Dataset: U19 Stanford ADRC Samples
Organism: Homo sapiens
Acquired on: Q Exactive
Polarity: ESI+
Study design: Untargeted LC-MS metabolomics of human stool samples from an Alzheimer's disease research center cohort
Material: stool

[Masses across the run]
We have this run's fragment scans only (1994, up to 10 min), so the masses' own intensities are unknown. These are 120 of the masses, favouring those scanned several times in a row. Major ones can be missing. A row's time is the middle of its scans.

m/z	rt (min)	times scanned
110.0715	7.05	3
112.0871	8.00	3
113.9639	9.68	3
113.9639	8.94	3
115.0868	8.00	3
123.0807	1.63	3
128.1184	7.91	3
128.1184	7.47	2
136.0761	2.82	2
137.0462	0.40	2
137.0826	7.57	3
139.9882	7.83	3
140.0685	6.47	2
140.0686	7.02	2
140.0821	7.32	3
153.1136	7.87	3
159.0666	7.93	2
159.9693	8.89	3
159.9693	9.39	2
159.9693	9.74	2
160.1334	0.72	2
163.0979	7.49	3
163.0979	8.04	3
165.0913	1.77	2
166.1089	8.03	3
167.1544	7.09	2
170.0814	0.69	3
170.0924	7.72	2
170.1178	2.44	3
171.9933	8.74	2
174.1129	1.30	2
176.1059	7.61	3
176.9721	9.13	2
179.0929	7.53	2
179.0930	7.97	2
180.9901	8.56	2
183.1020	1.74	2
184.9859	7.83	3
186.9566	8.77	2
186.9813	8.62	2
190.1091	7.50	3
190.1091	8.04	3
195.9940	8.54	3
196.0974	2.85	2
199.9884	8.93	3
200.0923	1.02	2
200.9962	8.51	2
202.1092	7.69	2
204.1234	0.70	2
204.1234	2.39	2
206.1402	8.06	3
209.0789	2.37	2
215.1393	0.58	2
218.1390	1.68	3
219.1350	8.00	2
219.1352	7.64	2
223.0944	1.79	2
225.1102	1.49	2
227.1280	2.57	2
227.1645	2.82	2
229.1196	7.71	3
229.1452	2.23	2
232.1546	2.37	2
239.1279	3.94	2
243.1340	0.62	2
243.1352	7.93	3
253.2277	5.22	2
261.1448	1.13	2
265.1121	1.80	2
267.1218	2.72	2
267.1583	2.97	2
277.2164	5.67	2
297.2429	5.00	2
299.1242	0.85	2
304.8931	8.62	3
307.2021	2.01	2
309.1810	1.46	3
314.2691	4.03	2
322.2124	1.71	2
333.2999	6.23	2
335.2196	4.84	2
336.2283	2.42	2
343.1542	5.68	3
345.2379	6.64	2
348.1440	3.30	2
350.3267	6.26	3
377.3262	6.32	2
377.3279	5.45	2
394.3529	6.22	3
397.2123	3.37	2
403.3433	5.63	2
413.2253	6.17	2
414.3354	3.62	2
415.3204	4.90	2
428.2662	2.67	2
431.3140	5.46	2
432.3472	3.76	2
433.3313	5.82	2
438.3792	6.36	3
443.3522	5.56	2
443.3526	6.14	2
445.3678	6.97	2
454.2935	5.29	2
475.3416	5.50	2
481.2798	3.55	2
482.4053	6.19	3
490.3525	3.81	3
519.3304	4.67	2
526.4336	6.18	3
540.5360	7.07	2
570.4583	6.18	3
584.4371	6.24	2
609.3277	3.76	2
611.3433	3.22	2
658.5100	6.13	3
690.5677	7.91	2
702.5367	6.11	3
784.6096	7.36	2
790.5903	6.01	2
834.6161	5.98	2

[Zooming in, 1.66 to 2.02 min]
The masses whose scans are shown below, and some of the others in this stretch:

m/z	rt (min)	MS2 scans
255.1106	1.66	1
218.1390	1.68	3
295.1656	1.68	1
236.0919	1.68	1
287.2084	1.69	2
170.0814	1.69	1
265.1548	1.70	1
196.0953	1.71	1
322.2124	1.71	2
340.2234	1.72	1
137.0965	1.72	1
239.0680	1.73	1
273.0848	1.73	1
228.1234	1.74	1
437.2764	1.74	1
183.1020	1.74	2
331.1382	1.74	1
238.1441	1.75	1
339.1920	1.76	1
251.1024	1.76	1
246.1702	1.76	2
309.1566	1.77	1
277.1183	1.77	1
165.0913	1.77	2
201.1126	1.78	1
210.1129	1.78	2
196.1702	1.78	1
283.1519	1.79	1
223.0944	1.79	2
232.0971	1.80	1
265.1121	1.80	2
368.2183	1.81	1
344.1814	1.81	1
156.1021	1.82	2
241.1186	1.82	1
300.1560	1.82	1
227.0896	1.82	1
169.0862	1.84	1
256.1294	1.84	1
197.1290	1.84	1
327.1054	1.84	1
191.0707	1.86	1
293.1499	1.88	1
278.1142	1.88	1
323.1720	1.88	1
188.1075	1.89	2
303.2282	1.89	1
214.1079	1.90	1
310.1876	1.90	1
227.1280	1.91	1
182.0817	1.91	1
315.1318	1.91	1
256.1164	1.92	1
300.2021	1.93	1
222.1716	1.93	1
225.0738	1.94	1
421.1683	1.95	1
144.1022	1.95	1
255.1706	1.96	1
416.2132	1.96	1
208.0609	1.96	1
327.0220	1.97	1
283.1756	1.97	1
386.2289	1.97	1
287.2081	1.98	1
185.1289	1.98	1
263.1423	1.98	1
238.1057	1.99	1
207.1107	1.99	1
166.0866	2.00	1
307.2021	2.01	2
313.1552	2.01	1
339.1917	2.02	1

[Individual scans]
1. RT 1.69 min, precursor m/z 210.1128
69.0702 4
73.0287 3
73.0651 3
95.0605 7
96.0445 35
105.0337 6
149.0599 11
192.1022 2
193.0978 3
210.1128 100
Ion formula C11H16NO3+; adduct and structure open.
Assigned peaks: 69.0702: C5H9+; 73.0287: C3H5O2+; 73.0651: C4H9O+; 96.0445: C5H6NO+; 105.0337: C7H5O+; 149.0599: C9H9O2+ loss of C2H7NO; 192.1022: C11H14NO2+ loss of H2O; 210.1128: C11H16NO3+ precursor

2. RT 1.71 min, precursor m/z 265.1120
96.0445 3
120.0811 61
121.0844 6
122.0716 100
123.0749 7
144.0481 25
Ion formula C12H17N4OS+; adduct and structure open. Class: Diazines.
Assigned peaks: 120.0811: C8H10N+; 122.0716: C6H8N3+; 144.0481: C6H10NOS+

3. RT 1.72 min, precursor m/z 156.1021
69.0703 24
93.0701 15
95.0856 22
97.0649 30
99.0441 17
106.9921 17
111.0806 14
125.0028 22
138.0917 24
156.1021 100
Ion C8H14NO2+, likely [M+H]+ of C8H13NO2; structure open.
Assigned peaks: 69.0703: C5H9+ loss of C3H5NO2; 93.0701: C7H9+ loss of CH5NO2; 95.0856: C7H11+ loss of CH3NO2; 97.0649: C6H9O+ loss of C2H5NO; 99.0441: C5H7O2+ loss of C3H7N; 111.0806: C7H11O+ loss of CH3NO; 138.0917: C8H12NO+ loss of H2O; 156.1021: C8H14NO2+ precursor

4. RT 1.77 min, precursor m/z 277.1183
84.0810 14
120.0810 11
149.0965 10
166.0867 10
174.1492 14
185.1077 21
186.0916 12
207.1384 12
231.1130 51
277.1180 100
Ion C14H17N2O4+, likely [M+H]+ of C14H16N2O4; structure open.
Assigned peaks: 84.0810: C5H10N+; 120.0810: C8H10N+; 149.0965: C10H13O+; 166.0867: C9H12NO2+; 185.1077: C12H13N2+ loss of C2H4O4; 186.0916: C12H12NO+ loss of C2H5NO3; 231.1130: C13H15N2O2+ loss of CH2O2; 277.1180: C14H17N2O4+ precursor

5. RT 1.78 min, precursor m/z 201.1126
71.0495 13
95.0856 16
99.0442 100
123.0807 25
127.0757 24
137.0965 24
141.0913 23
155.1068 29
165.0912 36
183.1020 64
Ion C10H17O4+, likely [M+H]+ of C10H16O4; structure open.
Assigned peaks: 71.0495: C4H7O+; 95.0856: C7H11+; 99.0442: C5H7O2+; 123.0807: C8H11O+ loss of C2H6O3; 127.0757: C7H11O2+ loss of C3H6O2; 137.0965: C9H13O+ loss of CH2O2 + H2O; 141.0913: C8H13O2+ loss of C2H4O2; 155.1068: C9H15O2+ loss of CH2O2; 165.0912: C10H13O2+ loss of 2 H2O; 183.1020: C10H15O3+ loss of H2O
Possible structures for C10H16O4 [M+H]+ (probability): 6,9-dioxo-decanoic acid, CC(=O)CCC(=O)CCCCC(=O)O: 31%; other: 69%

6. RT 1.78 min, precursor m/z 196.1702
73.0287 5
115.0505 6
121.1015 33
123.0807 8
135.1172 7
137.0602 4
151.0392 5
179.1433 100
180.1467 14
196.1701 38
Ion formula probably C12H22NO+.
Assigned peaks: 121.1015: C9H13+ loss of C3H9NO; 123.0807: C8H11O+ loss of C4H11N; 135.1172: C10H15+ loss of C2H7NO; 179.1433: C12H19O+ loss of NH3; 196.1701: C12H22NO+ precursor

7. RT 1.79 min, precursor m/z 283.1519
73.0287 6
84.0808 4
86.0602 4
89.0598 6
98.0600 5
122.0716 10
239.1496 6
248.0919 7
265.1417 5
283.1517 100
Neutral losses: H2O to 265.1417. Low-mass fragments fit 122.0716 C6H8N3+, 98.0600 C5H8NO+, 89.0598 C4H9O2+, 86.0602 C4H8NO+, 84.0808 C5H10N+, 73.0287 C3H5O2+.

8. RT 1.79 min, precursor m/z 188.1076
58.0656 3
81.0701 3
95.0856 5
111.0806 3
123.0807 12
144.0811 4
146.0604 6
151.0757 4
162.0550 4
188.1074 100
Ion formula probably C12H14NO+. This ion alone may not settle the call.
Assigned peaks: 58.0656: C3H8N+; 81.0701: C6H9+; 95.0856: C7H11+ loss of C5H3NO; 111.0806: C7H11O+ loss of C5H3N; 123.0807: C8H11O+ loss of C4H3N; 144.0811: C10H10N+ loss of C2H4O; 146.0604: C9H8NO+ loss of C3H6; 188.1074: C12H14NO+ precursor

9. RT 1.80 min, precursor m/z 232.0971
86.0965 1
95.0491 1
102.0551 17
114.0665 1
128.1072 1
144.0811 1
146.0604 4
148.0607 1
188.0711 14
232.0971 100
Ion formula C13H14NO3+; adduct and structure open.
Assigned peaks: 95.0491: C6H7O+; 102.0551: C4H8NO2+; 144.0811: C10H10N+ loss of C3H4O3; 146.0604: C9H8NO+ loss of C4H6O2; 188.0711: C11H10NO2+ loss of C2H4O; 232.0971: C13H14NO3+ precursor

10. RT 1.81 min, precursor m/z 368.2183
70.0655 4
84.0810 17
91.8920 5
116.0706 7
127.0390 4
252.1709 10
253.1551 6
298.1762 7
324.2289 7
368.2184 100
Ion formula probably C18H30N3O5+.
Assigned peaks: 70.0655: C4H8N+; 84.0810: C5H10N+; 116.0706: C5H10NO2+; 127.0390: C6H7O3+; 252.1709: C13H22N3O2+; 253.1551: C13H21N2O3+; 298.1762: C14H24N3O4+ loss of C4H6O; 324.2289: C17H30N3O3+ loss of CO2; 368.2184: C18H30N3O5+ precursor

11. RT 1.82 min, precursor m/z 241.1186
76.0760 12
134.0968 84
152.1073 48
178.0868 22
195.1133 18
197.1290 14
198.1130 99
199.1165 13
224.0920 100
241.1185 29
Ion C11H17N2O4+, likely [M+H]+ of C11H16N2O4; structure open. Class: Carboxylic acids and derivatives.
Assigned peaks: 76.0760: C3H10NO+; 134.0968: C9H12N+; 152.1073: C9H14NO+ loss of C2H3NO3; 178.0868: C10H12NO2+ loss of CH5NO2; 195.1133: C10H15N2O2+ loss of CH2O2; 197.1290: C10H17N2O2+ loss of CO2; 198.1130: C10H16NO3+ loss of HNCO; 224.0920: C11H14NO4+ loss of NH3; 241.1185: C11H17N2O4+ precursor

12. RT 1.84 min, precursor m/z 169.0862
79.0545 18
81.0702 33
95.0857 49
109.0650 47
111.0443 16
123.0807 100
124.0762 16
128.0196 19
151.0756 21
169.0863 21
Ion formula C9H13O3+; adduct and structure open.
Assigned peaks: 79.0545: C6H7+ loss of C3H6O3; 81.0702: C6H9+ loss of C3H4O3; 95.0857: C7H11+ loss of C2H2O3; 109.0650: C7H9O+ loss of C2H4O2; 111.0443: C6H7O2+ loss of C3H6O; 123.0807: C8H11O+ loss of CH2O2; 151.0756: C9H11O2+ loss of H2O; 169.0863: C9H13O3+ precursor

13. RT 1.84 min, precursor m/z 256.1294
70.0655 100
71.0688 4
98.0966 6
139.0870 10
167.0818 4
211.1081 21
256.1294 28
Ion formula C11H18N3O4+; adduct and structure open.
Assigned peaks: 70.0655: C4H8N+; 98.0966: C6H12N+; 139.0870: C7H11N2O+; 211.1081: C10H15N2O3+ loss of CH3NO; 256.1294: C11H18N3O4+ precursor

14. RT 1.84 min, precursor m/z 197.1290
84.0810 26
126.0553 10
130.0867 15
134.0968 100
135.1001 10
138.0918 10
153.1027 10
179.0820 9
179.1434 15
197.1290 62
Ion C10H17N2O2+, likely [M+H]+ of C10H16N2O2; structure open. Class: Carboxylic acids and derivatives.
Assigned peaks: 84.0810: C5H10N+; 126.0553: C6H8NO2+ loss of C4H9N; 130.0867: C6H12NO2+ loss of C4H5N; 134.0968: C9H12N+ loss of CH5NO2; 138.0918: C8H12NO+ loss of C2H5NO; 153.1027: C8H13N2O+ loss of C2H4O; 197.1290: C10H17N2O2+ precursor
Possible structures for C10H16N2O2 [M+H]+ (probability): alpha-Amino-1H-pyrrole-1-hexanoic acid, NC(CCCCn1cccc1)C(=O)O: 43%; Amyclenomycin, NC1C=CC(CCC(N)C(=O)O)C=C1: 4%; other: 53%

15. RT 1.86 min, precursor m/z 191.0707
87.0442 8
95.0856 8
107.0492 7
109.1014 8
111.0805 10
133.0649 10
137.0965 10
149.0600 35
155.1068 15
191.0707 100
Ion formula probably C11H11O3+.

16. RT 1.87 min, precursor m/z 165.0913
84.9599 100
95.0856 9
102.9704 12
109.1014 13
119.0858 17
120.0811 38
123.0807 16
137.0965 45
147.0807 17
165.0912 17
Elutes with scan 5, and the two masses fit one molecule, C10H16O4, as [M+H]+ there and [M+H-2H2O]+ here. Going by this scan only: Neutral losses: H2O to 147.0807, CO to 137.0965, C2H2O to 123.0807, CH2O2 to 119.0858. Low-mass fragments fit 137.0965 C9H13O+, 123.0807 C8H11O+, 120.0811 C8H10N+, 119.0858 C9H11+, 109.1014 C8H13+, 95.0856 C7H11+.

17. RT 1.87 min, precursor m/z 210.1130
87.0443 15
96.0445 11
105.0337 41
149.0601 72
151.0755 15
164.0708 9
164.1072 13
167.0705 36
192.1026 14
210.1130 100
Ion formula C11H16NO3+; adduct and structure open.
Assigned peaks: 87.0443: C4H7O2+; 96.0445: C5H6NO+; 105.0337: C7H5O+; 149.0601: C9H9O2+ loss of C2H7NO; 151.0755: C9H11O2+ loss of C2H5NO; 164.0708: C9H10NO2+ loss of C2H6O; 164.1072: C10H14NO+ loss of CH2O2; 167.0705: C9H11O3+ loss of C2H5N; 192.1026: C11H14NO2+ loss of H2O; 210.1130: C11H16NO3+ precursor

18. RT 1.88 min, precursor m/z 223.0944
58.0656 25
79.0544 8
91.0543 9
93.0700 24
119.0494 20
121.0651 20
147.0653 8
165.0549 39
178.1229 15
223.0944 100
Comes out with scan 5, and together they fit one molecule, C10H16O4, as [M+H]+ there and [M+Na]+ here. The ion is then C10H16NaO4+.

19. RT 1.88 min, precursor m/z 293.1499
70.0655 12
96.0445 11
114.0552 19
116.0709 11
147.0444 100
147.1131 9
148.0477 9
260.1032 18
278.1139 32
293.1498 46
Ion C15H21N2O4+, likely [M+H]+ of C15H20N2O4; structure open.
Assigned peaks: 70.0655: C4H8N+; 96.0445: C5H6NO+; 114.0552: C5H8NO2+; 116.0709: C5H10NO2+; 147.0444: C9H7O2+; 147.1131: C6H15N2O2+; 293.1498: C15H21N2O4+ precursor
Possible structures for C15H20N2O4 [M+H]+ (probability): NC(CCCCNC(=O)C=Cc1ccc(O)cc1)C(=O)O (in silico): 9%; NCCCCC(NC(=O)C=Cc1ccc(O)cc1)C(=O)O (in silico): 3%; other: 88%

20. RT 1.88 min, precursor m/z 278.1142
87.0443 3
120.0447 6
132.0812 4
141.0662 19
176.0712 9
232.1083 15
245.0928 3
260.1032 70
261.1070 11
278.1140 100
Ion formula C13H16N3O4+; adduct and structure open.
Assigned peaks: 87.0443: C4H7O2+; 120.0447: C7H6NO+; 132.0812: C9H10N+; 141.0662: C6H9N2O2+; 176.0712: C10H10NO2+; 232.1083: C12H14N3O2+ loss of CH2O2; 260.1032: C13H14N3O3+ loss of H2O; 278.1140: C13H16N3O4+ precursor

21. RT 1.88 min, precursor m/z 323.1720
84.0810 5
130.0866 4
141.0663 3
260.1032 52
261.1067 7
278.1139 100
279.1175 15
Tentative formulas, best first: C15H23N4O4+ 0.59. The first would be C15H22N4O4 as [M+H]+. If C15H23N4O4+: fragment formulas: 278.1139 C13H16N3O4+, 260.1032 C13H14N3O3+, 130.0866 C6H12NO2+, 84.0810 C5H10N+. Neutral losses: C2H7N to 278.1139.

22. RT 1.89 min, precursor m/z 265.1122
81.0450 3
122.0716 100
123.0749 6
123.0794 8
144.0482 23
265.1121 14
Ion formula C12H17N4OS+; adduct and structure open. Class: Diazines.
Assigned peaks: 122.0716: C6H8N3+; 144.0482: C6H10NOS+; 265.1121: C12H17N4OS+ precursor

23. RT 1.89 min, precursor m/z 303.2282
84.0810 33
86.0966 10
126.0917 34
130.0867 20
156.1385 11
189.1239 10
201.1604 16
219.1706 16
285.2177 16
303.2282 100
Ion C15H31N2O4+, likely [M+H]+ of C15H30N2O4; structure open.
Assigned peaks: 84.0810: C5H10N+; 86.0966: C5H12N+; 126.0917: C7H12NO+; 130.0867: C6H12NO2+; 156.1385: C9H18NO+; 189.1239: C8H17N2O3+; 201.1604: C10H21N2O2+; 219.1706: C10H23N2O3+ loss of C5H8O; 285.2177: C15H29N2O3+ loss of H2O; 303.2282: C15H31N2O4+ precursor

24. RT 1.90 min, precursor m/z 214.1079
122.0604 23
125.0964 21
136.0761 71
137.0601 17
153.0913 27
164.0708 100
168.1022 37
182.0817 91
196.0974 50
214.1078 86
Ion C10H16NO4+, likely [M+H]+ of C10H15NO4; structure open.
Assigned peaks: 122.0604: C7H8NO+ loss of C3H8O3; 125.0964: C8H13O+ loss of C2H3NO3; 136.0761: C8H10NO+ loss of C2H6O3; 137.0601: C8H9O2+ loss of C2H7NO2; 153.0913: C9H13O2+ loss of CH3NO2; 164.0708: C9H10NO2+; 168.1022: C9H14NO2+ loss of CH2O2; 182.0817: C9H12NO3+ loss of CH4O; 196.0974: C10H14NO3+ loss of H2O; 214.1078: C10H16NO4+ precursor

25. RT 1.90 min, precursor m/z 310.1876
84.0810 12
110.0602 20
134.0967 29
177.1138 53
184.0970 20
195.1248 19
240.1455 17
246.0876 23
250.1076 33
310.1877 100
Low-mass fragments fit 134.0967 C9H12N+, 110.0602 C6H8NO+, 84.0810 C5H10N+.

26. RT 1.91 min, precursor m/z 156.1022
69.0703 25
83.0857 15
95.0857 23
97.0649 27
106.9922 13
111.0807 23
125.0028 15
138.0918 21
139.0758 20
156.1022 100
Ion formula C8H14NO2+; adduct and structure open.
Assigned peaks: 69.0703: C5H9+ loss of C3H5NO2; 83.0857: C6H11+ loss of C2H3NO2; 95.0857: C7H11+ loss of CH3NO2; 97.0649: C6H9O+ loss of C2H5NO; 111.0807: C7H11O+ loss of CH3NO; 138.0918: C8H12NO+ loss of H2O; 139.0758: C8H11O2+ loss of NH3; 156.1022: C8H14NO2+ precursor

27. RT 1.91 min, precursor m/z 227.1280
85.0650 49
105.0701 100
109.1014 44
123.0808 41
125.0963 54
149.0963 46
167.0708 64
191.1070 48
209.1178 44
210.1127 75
Neutral losses: H2O to 209.1178, 2 H2O to 191.1070. Low-mass fragments fit 167.0708 C9H11O3+, 149.0963 C10H13O+, 125.0963 C8H13O+, 123.0808 C8H11O+, 109.1014 C8H13+, 105.0701 C8H9+, 85.0650 C5H9O+.

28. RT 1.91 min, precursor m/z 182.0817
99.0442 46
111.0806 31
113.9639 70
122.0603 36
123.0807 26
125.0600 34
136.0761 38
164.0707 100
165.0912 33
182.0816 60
Ion formula C9H12NO3+; adduct and structure open.
Assigned peaks: 99.0442: C5H7O2+ loss of C4H5NO; 111.0806: C7H11O+ loss of C2HNO2; 122.0603: C7H8NO+ loss of C2H4O2; 123.0807: C8H11O+ loss of CHNO2; 125.0600: C7H9O2+ loss of C2H3NO; 136.0761: C8H10NO+ loss of CH2O2; 164.0707: C9H10NO2+ loss of H2O; 182.0816: C9H12NO3+ precursor

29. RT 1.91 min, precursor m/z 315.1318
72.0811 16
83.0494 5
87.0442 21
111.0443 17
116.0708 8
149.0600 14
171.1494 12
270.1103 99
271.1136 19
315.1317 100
Comes out with scan 19, and the two masses fit one molecule, C15H20N2O4, as [M+H]+ there and [M+Na]+ here. The ion is then C15H20N2NaO4+.
Assigned peaks: 72.0811: C4H10N+; 83.0494: C5H7O+; 87.0442: C4H7O2+; 111.0443: C6H7O2+; 116.0708: C5H10NO2+; 149.0600: C9H9O2+; 270.1103: C14H17NNaO3+ loss of CH3NO; 315.1317: C15H20N2NaO4+ precursor

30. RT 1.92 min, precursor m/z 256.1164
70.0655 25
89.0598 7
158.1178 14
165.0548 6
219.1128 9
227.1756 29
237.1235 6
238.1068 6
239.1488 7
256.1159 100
Ion formula probably C10H19NNaO5+. This scan alone may not settle the call.

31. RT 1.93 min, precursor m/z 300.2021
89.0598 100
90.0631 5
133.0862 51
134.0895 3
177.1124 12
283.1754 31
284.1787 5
[M+NH4]+ of C12H26O7: Hexaethylene glycol, OCCOCCOCCOCCOCCOCCO. Class: Organooxygen compounds.
Assigned peaks: 89.0598: C4H9O2+ from *CCOCCO; 133.0862: C6H13O3+ from *CCOCCOCCO; 283.1754: C12H27O7+ loss of NH3
Possible structures for C12H26O7 [M+NH4]+ (probability): Hexaethylene glycol, OCCOCCOCCOCCOCCOCCO: 94%; other: 6%

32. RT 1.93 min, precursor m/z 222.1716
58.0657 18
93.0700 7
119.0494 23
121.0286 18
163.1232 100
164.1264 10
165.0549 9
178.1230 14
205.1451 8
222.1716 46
Ion formula probably C11H20N5+.
Assigned peaks: 58.0657: C3H8N+; 93.0700: C7H9+; 163.1232: C10H15N2+ loss of CH5N3; 205.1451: C11H17N4+ loss of NH3; 222.1716: C11H20N5+ precursor

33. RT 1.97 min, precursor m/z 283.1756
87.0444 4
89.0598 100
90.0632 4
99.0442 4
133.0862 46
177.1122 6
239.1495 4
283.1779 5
Comes out with scan 31, and together they fit one molecule, C12H26O7, as [M+NH4]+ there and [M+H]+ here. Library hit: Hexaethylene glycol; C12H26O7; [M+H]+; OCCOCCOCCOCCOCCOCCO. Belongs to Organic oxygen compounds / Organooxygen compounds.
Assigned peaks: 87.0444: C4H7O2+; 89.0598: C4H9O2+ from *CCOCCO; 133.0862: C6H13O3+ from *CCOCCOCCO; 177.1122: C8H17O4+ from *CCOCCOCCOCCO; 239.1495: C10H23O6+ loss of C2H4O; 283.1779: C12H27O7+ precursor

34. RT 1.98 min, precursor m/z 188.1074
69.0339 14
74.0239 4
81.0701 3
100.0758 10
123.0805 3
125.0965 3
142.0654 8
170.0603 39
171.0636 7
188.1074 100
Ion formula probably C12H14NO+. The call may need more than this one scan.

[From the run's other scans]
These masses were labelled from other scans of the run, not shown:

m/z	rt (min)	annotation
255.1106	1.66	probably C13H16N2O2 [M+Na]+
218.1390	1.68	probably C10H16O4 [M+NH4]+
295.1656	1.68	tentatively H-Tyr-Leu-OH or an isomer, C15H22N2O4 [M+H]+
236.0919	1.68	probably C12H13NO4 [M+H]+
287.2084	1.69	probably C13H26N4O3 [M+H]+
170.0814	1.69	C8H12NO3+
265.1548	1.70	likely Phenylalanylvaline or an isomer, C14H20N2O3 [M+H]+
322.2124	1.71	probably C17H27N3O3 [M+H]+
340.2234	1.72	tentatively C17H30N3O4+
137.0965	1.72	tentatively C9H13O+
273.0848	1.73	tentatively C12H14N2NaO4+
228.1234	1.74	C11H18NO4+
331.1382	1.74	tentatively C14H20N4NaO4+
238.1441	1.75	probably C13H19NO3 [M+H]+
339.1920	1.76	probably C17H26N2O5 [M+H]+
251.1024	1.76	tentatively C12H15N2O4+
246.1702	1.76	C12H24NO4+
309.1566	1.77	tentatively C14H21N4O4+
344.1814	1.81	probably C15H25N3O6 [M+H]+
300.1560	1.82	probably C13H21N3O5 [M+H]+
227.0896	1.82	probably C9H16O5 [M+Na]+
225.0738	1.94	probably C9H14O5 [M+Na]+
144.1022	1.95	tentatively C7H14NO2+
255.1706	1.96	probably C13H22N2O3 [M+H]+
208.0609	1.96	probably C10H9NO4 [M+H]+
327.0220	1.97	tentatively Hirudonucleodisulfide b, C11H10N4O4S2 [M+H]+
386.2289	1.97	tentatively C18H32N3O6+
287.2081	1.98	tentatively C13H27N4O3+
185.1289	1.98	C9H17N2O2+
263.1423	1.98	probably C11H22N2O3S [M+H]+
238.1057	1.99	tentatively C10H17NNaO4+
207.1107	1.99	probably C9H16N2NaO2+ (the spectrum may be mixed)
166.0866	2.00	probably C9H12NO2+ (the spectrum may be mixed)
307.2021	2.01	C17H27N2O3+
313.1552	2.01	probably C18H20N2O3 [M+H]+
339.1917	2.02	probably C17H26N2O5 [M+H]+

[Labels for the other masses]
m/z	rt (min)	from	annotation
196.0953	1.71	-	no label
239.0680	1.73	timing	probably [M+K]+ of the molecule that gives 201.1126 (C10H16O4)
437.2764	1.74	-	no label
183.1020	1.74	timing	probably [M+H-H2O]+ of the molecule that gives 201.1126 (C10H16O4)
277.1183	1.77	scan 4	probably C14H16N2O4 [M+H]+
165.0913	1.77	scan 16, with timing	probably [M+H-2H2O]+ of the molecule that gives 201.1126 (C10H16O4)
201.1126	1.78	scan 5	probably C10H16O4 [M+H]+
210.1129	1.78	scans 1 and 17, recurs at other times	C11H16NO3+ (perhaps background, or a peak's tail)
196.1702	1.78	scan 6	tentatively C12H22NO+
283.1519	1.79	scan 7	no label
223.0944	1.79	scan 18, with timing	probably [M+Na]+ of the molecule that gives 201.1126 (C10H16O4)
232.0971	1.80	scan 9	C13H14NO3+
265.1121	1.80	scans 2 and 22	C12H17N4OS+
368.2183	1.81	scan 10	tentatively C18H30N3O5+
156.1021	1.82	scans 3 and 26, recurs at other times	probably C8H13NO2 [M+H]+ (perhaps background, or a peak's tail)
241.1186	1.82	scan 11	probably C11H16N2O4 [M+H]+
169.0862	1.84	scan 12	C9H13O3+
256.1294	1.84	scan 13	C11H18N3O4+
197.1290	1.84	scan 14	probably C10H16N2O2 [M+H]+
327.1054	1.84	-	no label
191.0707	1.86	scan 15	tentatively C11H11O3+
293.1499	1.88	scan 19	probably C15H20N2O4 [M+H]+
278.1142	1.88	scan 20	C13H16N3O4+
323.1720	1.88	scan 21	no label
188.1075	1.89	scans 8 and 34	tentatively C12H14NO+
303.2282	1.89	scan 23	probably C15H30N2O4 [M+H]+
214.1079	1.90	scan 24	probably C10H15NO4 [M+H]+
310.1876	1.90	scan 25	no label
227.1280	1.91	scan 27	no label
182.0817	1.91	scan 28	C9H12NO3+
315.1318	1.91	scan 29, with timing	probably [M+Na]+ of the molecule that gives 293.1499 (C15H20N2O4)
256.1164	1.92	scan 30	tentatively C10H19NNaO5+
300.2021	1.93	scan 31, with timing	probably [M+NH4]+ of the molecule that gives 283.1756 (putatively Hexaethylene glycol), usually a lab contaminant
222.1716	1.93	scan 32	tentatively C11H20N5+
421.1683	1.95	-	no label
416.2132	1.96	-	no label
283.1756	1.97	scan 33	putatively Hexaethylene glycol, C12H26O7 [M+H]+, usually a lab contaminant

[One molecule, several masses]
- At 1.78 min, 5 masses probably come from one molecule, C10H16O4: 201.1126 [M+H]+, 223.0944 [M+Na]+, 239.0680 [M+K]+, 183.1020 [M+H-H2O]+ and 165.0913 [M+H-2H2O]+.
- At 1.88 min, 2 masses probably come from one molecule, C15H20N2O4: 293.1499 [M+H]+ and 315.1318 [M+Na]+.
- At 1.97 min, 2 masses probably come from one molecule, putatively Hexaethylene glycol (C12H26O7), usually a lab contaminant: 283.1756 [M+H]+ and 300.2021 [M+NH4]+.